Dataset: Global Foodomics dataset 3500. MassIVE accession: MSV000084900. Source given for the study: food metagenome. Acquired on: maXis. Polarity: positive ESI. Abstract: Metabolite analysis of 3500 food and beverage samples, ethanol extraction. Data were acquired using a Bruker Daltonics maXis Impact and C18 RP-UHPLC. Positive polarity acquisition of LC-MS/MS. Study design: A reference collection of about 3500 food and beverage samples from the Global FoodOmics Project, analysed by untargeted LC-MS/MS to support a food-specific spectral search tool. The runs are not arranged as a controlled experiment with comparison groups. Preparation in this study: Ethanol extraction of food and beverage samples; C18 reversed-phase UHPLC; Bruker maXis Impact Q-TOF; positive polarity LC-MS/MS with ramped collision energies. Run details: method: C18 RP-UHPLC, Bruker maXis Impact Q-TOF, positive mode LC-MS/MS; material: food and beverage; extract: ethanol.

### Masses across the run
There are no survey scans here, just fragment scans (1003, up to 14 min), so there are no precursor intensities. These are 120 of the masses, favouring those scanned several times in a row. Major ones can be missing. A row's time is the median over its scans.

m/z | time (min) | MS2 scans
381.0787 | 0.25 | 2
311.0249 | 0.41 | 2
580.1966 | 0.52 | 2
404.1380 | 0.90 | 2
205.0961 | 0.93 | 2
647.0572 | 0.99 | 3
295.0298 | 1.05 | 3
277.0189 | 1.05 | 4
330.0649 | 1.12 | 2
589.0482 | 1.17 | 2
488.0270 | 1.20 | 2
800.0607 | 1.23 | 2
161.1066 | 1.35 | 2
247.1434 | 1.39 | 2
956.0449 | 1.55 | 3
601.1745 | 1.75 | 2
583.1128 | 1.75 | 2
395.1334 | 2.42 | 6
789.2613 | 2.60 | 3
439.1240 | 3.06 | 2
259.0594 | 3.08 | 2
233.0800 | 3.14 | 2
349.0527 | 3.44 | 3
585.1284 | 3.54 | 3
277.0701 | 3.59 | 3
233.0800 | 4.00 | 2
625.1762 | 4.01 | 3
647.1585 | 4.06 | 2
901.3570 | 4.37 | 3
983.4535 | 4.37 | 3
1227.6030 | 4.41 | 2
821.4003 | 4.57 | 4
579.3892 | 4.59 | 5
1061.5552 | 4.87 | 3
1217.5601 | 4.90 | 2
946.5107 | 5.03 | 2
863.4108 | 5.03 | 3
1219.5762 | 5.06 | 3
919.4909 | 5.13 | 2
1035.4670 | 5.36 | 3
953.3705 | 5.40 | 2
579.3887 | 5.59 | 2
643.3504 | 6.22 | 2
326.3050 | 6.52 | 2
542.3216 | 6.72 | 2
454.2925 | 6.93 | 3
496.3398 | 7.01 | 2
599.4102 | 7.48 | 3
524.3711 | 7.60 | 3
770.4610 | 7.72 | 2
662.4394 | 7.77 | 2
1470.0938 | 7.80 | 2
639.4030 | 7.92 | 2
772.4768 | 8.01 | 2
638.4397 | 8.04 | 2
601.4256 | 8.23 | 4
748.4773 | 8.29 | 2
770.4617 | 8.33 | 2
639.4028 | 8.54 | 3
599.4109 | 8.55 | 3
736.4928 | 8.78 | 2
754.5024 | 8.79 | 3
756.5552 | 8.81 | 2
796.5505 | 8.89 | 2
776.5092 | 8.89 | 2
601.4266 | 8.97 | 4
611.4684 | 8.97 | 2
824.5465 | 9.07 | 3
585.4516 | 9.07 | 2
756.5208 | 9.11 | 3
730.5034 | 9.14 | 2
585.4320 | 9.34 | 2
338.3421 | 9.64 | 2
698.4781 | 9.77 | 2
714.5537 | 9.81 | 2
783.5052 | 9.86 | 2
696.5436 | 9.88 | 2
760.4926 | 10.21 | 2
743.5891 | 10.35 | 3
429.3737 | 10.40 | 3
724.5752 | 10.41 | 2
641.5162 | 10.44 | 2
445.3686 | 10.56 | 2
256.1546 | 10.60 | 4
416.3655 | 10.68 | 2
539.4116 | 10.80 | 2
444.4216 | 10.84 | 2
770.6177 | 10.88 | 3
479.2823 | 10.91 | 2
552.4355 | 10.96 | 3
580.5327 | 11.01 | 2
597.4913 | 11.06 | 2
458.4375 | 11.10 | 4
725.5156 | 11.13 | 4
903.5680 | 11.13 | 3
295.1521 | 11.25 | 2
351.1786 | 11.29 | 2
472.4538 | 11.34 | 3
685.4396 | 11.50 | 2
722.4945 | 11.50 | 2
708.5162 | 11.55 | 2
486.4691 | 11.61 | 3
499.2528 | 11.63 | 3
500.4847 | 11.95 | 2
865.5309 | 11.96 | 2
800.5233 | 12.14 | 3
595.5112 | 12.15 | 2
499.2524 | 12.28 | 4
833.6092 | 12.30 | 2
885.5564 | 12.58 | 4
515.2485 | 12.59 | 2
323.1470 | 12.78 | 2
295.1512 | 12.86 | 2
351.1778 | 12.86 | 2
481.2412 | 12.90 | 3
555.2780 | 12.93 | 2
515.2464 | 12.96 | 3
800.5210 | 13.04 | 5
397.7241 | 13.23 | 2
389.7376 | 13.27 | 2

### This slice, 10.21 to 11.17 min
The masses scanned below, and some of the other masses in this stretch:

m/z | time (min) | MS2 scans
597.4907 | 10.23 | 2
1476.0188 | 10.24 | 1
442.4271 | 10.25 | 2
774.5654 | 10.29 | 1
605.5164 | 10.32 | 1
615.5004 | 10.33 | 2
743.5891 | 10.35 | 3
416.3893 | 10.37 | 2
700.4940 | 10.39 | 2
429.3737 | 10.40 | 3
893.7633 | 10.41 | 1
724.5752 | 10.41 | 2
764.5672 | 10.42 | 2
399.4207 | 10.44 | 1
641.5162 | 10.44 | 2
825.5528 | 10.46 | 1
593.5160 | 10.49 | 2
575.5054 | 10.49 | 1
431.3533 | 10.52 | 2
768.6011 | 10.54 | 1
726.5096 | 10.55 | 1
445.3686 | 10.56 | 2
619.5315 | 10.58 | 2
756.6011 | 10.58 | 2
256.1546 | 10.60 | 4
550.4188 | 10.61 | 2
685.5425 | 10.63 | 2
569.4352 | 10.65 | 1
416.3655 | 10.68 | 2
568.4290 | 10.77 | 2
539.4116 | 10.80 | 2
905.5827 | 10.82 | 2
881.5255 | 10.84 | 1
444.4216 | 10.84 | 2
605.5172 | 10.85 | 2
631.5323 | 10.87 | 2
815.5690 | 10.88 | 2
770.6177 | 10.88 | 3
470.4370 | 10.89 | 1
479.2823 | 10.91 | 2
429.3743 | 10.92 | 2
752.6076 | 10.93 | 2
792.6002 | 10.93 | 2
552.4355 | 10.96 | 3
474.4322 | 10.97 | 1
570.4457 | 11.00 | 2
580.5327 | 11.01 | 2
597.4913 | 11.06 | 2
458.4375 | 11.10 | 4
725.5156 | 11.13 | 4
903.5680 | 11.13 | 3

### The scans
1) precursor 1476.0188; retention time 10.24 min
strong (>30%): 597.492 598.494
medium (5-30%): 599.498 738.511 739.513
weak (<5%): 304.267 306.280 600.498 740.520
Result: Ion formula C82H145N2O16P2+; adduct and structure open. Another ion of the same compound would help confirm this. Some main peaks are unassigned, so the spectrum may be mixed.

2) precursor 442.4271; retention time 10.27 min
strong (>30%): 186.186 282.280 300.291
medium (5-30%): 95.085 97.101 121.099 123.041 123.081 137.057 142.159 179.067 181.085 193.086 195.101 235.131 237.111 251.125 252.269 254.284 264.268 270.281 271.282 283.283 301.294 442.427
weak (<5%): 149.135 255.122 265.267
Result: A weak lead: Cer 27:0;O2, C27H55NO3, [M+H]+.
Peak formulas, by exact mass:
  442.427 = precursor
  300.291 = C18H38NO2+
  282.280 = C18H36NO+
  270.281 = C17H36NO+
  254.284 = C17H36N+
  252.269 = C17H34N+
  186.186 = C11H24NO+
  142.159 = C9H20N+
  123.081 = C8H11O+
  121.099 = C9H13+
  97.101 = C7H13+
  95.085 = C7H11+

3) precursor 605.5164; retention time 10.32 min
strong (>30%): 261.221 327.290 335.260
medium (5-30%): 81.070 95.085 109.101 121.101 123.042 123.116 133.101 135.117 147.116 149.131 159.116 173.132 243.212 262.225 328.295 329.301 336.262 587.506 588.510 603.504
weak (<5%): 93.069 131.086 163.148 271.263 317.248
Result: C38H69O5+; most likely C38H68O5 as [M+H]+. No structure assigned. Likely class: Glycerolipids.
Peak formulas, by exact mass:
  587.506 = C38H67O4+ (loss of H2O)
  335.260 = C21H35O3+
  327.290 = C20H39O3+
  317.248 = C21H33O2+
  271.263 = C17H35O2+
  261.221 = C18H29O+
  243.212 = C18H27+
  173.132 = C13H17+
  163.148 = C12H19+
  159.116 = C12H15+
  149.131 = C11H17+
  147.116 = C11H15+
  135.117 = C10H15+
  133.101 = C10H13+
  131.086 = C10H11+
  123.116 = C9H15+
  121.101 = C9H13+
  109.101 = C8H13+
  95.085 = C7H11+
  93.069 = C7H9+
  81.070 = C6H9+

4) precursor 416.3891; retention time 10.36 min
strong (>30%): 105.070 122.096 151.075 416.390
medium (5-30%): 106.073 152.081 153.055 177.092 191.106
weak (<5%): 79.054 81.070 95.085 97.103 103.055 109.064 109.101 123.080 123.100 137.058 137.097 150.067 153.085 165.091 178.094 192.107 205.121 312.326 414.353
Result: C28H50NO+; most likely C28H49NO as [M+H]+. No structure assigned. Likely class: Fatty Acyls.
Peak formulas, by exact mass:
  416.390 = precursor
  122.096 = C8H12N+
  105.070 = C8H9+
Ranked candidates for C28H49NO [M+H]+:
  CCCCCCCCCCCCCCCCCCCC(=O)NCCc1ccccc1 (in silico): 16%
  not listed: 84%

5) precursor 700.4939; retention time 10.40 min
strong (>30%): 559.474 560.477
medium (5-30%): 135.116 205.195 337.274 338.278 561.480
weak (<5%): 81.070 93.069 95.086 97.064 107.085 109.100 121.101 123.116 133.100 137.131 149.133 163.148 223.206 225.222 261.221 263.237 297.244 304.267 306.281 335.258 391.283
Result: PE 33:3, C38H70NO8P, [M+H]+; phosphatidylethanolamine by its class-specific fragments.
Peak formulas, by exact mass:
  559.474 = C36H63O4+
  337.274 = C21H37O3+
  205.195 = C15H25+
  135.116 = C10H15+
  121.101 = C9H13+
  95.086 = C7H11+

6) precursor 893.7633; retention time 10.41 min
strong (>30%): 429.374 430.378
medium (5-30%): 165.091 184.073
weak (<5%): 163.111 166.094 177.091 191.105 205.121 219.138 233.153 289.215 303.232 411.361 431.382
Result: Ion formula probably C58H101O6+. A better scan would help confirm this.
Peak formulas, by exact mass:
  429.374 = C29H49O2+
  165.091 = C10H13O2+
  163.111 = C11H15O+

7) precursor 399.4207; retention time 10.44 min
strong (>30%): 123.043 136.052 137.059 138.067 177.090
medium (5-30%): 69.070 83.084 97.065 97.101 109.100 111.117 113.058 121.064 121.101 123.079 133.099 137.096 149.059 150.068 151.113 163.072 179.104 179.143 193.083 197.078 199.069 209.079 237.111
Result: By mass alone: 121.101 C9H13+, 111.117 C8H15+, 97.101 C7H13+, 69.070 C5H9+.

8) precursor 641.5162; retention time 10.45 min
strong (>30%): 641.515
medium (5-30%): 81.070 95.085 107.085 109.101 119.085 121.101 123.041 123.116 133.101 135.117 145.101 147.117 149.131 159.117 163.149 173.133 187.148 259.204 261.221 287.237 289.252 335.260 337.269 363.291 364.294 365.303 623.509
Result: Ion formula probably C41H69O5+.
Peak formulas, by exact mass:
  641.515 = precursor
  365.303 = C23H41O3+
  363.291 = C23H39O3+
  337.269 = C21H37O3+
  335.260 = C21H35O3+
  289.252 = C20H33O+
  287.237 = C20H31O+
  261.221 = C18H29O+
  259.204 = C18H27O+
  187.148 = C14H19+
  173.133 = C13H17+
  163.149 = C12H19+
  159.117 = C12H15+
  149.131 = C11H17+
  147.117 = C11H15+
  145.101 = C11H13+
  135.117 = C10H15+
  133.101 = C10H13+
  123.116 = C9H15+
  121.101 = C9H13+
  119.085 = C9H11+
  109.101 = C8H13+
  107.085 = C8H11+
  95.085 = C7H11+
  81.070 = C6H9+

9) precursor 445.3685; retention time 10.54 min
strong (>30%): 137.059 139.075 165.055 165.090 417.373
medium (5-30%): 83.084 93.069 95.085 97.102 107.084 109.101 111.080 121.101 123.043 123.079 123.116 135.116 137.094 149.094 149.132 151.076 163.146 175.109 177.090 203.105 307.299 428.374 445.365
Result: Ion formula C29H49O3+; adduct and structure open.
Peak formulas, by exact mass:
  445.365 = precursor
  417.373 = C28H49O2+ (loss of CO)
  307.299 = C21H39O+
  203.105 = C13H15O2+
  177.090 = C11H13O2+
  175.109 = C12H15O+
  165.090 = C10H13O2+
  165.055 = C9H9O3+
  163.146 = C12H19+
  151.076 = C9H11O2+
  149.132 = C11H17+
  139.075 = C8H11O2+
  137.094 = C9H13O+
  137.059 = C8H9O2+
  135.116 = C10H15+
  123.116 = C9H15+
  123.079 = C8H11O+
  123.043 = C7H7O2+
  121.101 = C9H13+
  111.080 = C7H11O+
  109.101 = C8H13+
  107.084 = C8H11+
  97.102 = C7H13+
  95.085 = C7H11+
  93.069 = C7H9+
  83.084 = C6H11+

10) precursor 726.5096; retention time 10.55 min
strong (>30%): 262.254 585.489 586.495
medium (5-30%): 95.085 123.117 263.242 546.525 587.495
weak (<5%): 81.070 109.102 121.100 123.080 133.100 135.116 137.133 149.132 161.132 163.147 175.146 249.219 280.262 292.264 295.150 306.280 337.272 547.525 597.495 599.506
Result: Level 3: PE 35:4 | C40H72NO8P | [M+H]+.
Peak formulas, by exact mass:
  599.506 = C39H67O4+
  585.489 = C38H65O4+
  546.525 = C36H68NO2+
  280.262 = C18H34NO+
  262.254 = C18H32N+
  123.117 = C9H15+
  95.085 = C7H11+

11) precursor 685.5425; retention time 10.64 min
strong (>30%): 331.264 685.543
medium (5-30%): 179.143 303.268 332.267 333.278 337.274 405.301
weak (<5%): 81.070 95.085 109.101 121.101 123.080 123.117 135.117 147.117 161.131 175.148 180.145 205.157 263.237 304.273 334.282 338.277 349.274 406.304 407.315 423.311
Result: Candidate ion formulas, none certain: C43H73O6+ 0.15.

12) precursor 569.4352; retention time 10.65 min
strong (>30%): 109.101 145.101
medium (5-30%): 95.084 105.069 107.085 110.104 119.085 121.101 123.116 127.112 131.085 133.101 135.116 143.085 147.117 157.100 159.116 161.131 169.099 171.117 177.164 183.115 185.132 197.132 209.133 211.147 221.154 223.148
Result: C40H57O2+; most likely C40H56O2 as [M+H]+. No structure assigned. Likely class: Prenol lipids.
Peak formulas, by exact mass:
  223.148 = C17H19+
  221.154 = C14H21O2+
  211.147 = C16H19+
  209.133 = C16H17+
  197.132 = C15H17+
  185.132 = C14H17+
  183.115 = C14H15+
  177.164 = C13H21+
  171.117 = C13H15+
  169.099 = C13H13+
  161.131 = C12H17+
  159.116 = C12H15+
  157.100 = C12H13+
  147.117 = C11H15+
  145.101 = C11H13+
  143.085 = C11H11+
  135.116 = C10H15+
  133.101 = C10H13+
  131.085 = C10H11+
  127.112 = C8H15O+
  123.116 = C9H15+
  121.101 = C9H13+
  119.085 = C9H11+
  109.101 = C8H13+
  107.085 = C8H11+
  105.069 = C8H9+
  95.084 = C7H11+

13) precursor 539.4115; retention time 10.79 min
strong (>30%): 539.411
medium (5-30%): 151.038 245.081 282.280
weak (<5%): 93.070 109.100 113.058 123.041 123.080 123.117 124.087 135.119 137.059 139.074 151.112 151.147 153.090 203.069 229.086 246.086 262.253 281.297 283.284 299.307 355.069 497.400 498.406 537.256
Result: Losses from the precursor: C2H2O to 497.400. By mass alone: 123.117 C9H15+, 93.070 C7H9+.

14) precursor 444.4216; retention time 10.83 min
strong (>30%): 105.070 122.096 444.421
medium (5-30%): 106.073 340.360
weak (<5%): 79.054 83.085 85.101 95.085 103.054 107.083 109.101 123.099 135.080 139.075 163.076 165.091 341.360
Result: Ion formula C30H54NO+; adduct and structure open. Likely class: Fatty Acyls.
Peak formulas, by exact mass:
  444.421 = precursor
  122.096 = C8H12N+
  105.070 = C8H9+

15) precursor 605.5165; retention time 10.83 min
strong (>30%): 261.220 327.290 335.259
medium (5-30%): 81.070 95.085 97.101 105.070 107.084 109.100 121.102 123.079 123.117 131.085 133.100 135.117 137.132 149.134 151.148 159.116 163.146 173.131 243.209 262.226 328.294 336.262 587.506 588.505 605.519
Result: C38H69O5+; most likely C38H68O5 as [M+H]+. No structure assigned. Likely class: Glycerolipids.
Peak formulas, by exact mass:
  605.519 = precursor
  587.506 = C38H67O4+ (loss of H2O)
  335.259 = C21H35O3+
  327.290 = C20H39O3+
  261.220 = C18H29O+
  243.209 = C18H27+
  173.131 = C13H17+
  163.146 = C12H19+
  159.116 = C12H15+
  151.148 = C11H19+
  137.132 = C10H17+
  135.117 = C10H15+
  133.100 = C10H13+
  131.085 = C10H11+
  123.117 = C9H15+
  123.079 = C8H11O+
  121.102 = C9H13+
  109.100 = C8H13+
  107.084 = C8H11+
  105.070 = C8H9+
  97.101 = C7H13+
  95.085 = C7H11+
  81.070 = C6H9+

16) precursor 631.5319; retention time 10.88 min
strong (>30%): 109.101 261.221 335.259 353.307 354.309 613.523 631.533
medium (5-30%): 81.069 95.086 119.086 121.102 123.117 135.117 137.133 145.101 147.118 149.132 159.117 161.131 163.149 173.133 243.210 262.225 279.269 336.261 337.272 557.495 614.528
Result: C40H71O5+; most likely C40H70O5 as [M+H]+. No structure assigned. Likely class: Glycerolipids.
Peak formulas, by exact mass:
  631.533 = precursor
  613.523 = C40H69O4+ (loss of H2O)
  557.495 = C37H65O3+ (loss of C3H6O2)
  353.307 = C22H41O3+
  337.272 = C21H37O3+
  335.259 = C21H35O3+
  279.269 = C19H35O+
  261.221 = C18H29O+
  243.210 = C18H27+
  173.133 = C13H17+
  161.131 = C12H17+
  159.117 = C12H15+
  149.132 = C11H17+
  147.118 = C11H15+
  145.101 = C11H13+
  137.133 = C10H17+
  135.117 = C10H15+
  123.117 = C9H15+
  121.102 = C9H13+
  119.086 = C9H11+
  109.101 = C8H13+
  95.086 = C7H11+
  81.069 = C6H9+

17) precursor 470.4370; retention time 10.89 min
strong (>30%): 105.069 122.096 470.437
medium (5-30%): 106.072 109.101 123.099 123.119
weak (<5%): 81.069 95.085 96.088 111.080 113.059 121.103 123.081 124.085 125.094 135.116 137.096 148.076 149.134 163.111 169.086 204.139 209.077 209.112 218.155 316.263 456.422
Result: C32H56NO+; most likely C32H55NO as [M+H]+. No structure assigned.
Peak formulas, by exact mass:
  470.437 = precursor
  123.081 = C8H11O+
  122.096 = C8H12N+
  109.101 = C8H13+
  105.069 = C8H9+

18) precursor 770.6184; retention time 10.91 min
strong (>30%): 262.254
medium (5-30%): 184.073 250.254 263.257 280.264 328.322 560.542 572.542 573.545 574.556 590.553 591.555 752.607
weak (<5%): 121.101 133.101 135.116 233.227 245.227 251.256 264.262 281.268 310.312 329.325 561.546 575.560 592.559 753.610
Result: [M+H]+ of HexCer 38:2;O3, C44H83NO9.
Peak formulas, by exact mass:
  752.607 = C44H82NO8+ (loss of H2O)
  590.553 = C38H72NO3+
  574.556 = C38H72NO2+
  572.542 = C38H70NO2+
  560.542 = C37H70NO2+
  328.322 = C20H42NO2+
  280.264 = C18H34NO+
  262.254 = C18H32N+
  250.254 = C17H32N+

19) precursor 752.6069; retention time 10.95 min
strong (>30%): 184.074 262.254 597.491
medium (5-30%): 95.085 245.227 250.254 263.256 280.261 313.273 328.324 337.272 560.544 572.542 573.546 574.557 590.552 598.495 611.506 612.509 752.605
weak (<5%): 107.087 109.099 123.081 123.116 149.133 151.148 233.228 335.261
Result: Appears at about the same time as scan 18, and the two masses fit one molecule, C44H83NO9, as [M+H]+ there and [M+H-H2O]+ here. Without that clue: Tentative: HexCer 18:2;O2/20:1 (C44H81NO8, [M+H]+). Class: hexosylceramide.
Peak formulas, by exact mass:
  752.605 = precursor
  590.552 = C38H72NO3+
  574.557 = C38H72NO2+
  572.542 = C38H70NO2+
  280.261 = C18H34NO+
  262.254 = C18H32N+
  250.254 = C17H32N+
  245.227 = C18H29+
  149.133 = C11H17+
  123.116 = C9H15+
  107.087 = C8H11+
  95.085 = C7H11+

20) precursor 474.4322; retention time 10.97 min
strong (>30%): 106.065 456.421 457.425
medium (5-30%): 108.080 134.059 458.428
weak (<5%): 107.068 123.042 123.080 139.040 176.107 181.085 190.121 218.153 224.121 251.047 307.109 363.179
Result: C31H56NO2+; most likely C31H55NO2 as [M+H]+. No structure assigned.
Peak formulas, by exact mass:
  456.421 = C31H54NO+ (loss of H2O)
  134.059 = C8H8NO+
  108.080 = C7H10N+
  106.065 = C7H8N+

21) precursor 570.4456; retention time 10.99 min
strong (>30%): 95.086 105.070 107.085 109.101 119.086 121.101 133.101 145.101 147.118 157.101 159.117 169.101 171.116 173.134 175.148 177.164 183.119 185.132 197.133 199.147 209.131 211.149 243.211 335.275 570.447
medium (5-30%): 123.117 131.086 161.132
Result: By mass alone: 161.132 C12H17+, 159.117 C12H15+, 157.101 C12H13+, 145.101 C11H13+, 133.101 C10H13+, 123.117 C9H15+, 121.101 C9H13+, 119.086 C9H11+, 109.101 C8H13+, 105.070 C8H9+, 95.086 C7H11+. Candidate ion formulas, none certain: C31H60N3O6+ 0.13.

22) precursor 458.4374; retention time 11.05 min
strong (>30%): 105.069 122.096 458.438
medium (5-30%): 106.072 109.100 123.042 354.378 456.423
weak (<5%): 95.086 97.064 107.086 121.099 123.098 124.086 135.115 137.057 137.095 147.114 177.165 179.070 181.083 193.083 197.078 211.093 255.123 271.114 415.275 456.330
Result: C31H56NO+; most likely C31H55NO as [M+H]+. No structure assigned. Likely class: Fatty Acyls.
Peak formulas, by exact mass:
  458.438 = precursor
  122.096 = C8H12N+
  109.100 = C8H13+
  105.069 = C8H9+
Ranked candidates for C31H55NO [M+H]+:
  CCCCCCCCCCCCCCCCCCCCCCC(=O)NCCc1ccccc1 (in silico): 17%
  not listed: 83%

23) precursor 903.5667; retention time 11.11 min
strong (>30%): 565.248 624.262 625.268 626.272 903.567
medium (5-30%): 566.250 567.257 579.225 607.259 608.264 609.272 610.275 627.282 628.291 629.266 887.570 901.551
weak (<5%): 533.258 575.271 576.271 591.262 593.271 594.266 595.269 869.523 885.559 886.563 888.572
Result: C55H75N4O7+; most likely C55H74N4O7 as [M+H]+. No structure assigned.
Peak formulas, by exact mass:
  903.567 = precursor
  869.523 = C54H69N4O6+
  627.282 = C35H39N4O7+
  625.268 = C35H37N4O7+
  624.262 = C36H38N3O7+
  609.272 = C35H37N4O6+
  608.264 = C37H38NO7+
  593.271 = C35H37N4O5+
  579.225 = C33H31N4O6+
  567.257 = C33H35N4O5+
  565.248 = C33H33N4O5+

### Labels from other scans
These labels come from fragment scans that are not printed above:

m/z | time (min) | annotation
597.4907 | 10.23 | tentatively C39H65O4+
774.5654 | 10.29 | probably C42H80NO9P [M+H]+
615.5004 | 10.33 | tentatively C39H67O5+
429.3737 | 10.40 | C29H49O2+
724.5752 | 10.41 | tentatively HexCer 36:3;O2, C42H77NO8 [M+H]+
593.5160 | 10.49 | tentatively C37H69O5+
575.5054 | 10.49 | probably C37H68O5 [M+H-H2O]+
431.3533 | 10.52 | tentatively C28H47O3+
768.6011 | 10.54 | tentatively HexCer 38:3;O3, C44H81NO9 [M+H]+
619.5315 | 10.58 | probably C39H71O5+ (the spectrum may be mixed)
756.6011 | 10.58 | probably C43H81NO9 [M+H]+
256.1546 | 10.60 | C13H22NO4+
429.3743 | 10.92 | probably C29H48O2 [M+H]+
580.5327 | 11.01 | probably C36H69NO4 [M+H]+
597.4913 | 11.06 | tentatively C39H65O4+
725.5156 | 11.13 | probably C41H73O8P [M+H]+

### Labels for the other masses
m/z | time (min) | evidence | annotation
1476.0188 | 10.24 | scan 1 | probably C82H145N2O16P2+ (the spectrum may be mixed)
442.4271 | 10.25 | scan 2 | tentatively Cer 27:0;O2, C27H55NO3 [M+H]+
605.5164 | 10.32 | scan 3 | probably C38H68O5 [M+H]+
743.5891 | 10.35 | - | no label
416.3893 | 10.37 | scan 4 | probably C28H49NO [M+H]+
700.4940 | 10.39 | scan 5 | PE 33:3, C38H70NO8P [M+H]+
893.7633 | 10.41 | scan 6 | tentatively C58H101O6+
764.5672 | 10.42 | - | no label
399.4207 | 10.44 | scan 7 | no label
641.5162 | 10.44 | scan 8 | tentatively C41H69O5+
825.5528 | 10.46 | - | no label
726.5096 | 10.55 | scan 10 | PE 35:4, C40H72NO8P [M+H]+
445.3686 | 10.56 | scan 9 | C29H49O3+
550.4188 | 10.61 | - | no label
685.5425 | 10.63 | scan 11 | no label
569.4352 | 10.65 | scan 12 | probably C40H56O2 [M+H]+
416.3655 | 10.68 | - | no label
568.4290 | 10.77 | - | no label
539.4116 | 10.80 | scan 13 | no label
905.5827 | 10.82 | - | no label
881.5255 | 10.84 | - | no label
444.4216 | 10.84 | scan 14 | C30H54NO+
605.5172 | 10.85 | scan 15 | probably C38H68O5 [M+H]+
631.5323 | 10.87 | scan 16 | probably C40H70O5 [M+H]+
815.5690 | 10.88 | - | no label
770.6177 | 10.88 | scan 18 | HexCer 38:2;O3, C44H83NO9 [M+H]+
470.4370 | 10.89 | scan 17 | probably C32H55NO [M+H]+
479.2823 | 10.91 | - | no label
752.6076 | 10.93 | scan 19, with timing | tentatively HexCer 18:2;O2/20:1 or an isomer, C44H81NO8 [M+H]+, though it may just be [M+H-H2O]+ of the molecule that gives 770.6177 (HexCer 38:2;O3)
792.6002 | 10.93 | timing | probably [M+Na]+ of the molecule that gives 770.6177 (HexCer 38:2;O3)
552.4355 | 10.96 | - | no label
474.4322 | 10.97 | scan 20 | probably C31H55NO2 [M+H]+
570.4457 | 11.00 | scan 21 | no label
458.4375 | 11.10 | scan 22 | probably C31H55NO [M+H]+
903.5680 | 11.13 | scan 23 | probably C55H74N4O7 [M+H]+

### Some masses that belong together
- At 10.88 min, 2 masses probably come from one molecule, HexCer 38:2;O3 (C44H83NO9): 770.6177 [M+H]+ and 792.6002 [M+Na]+.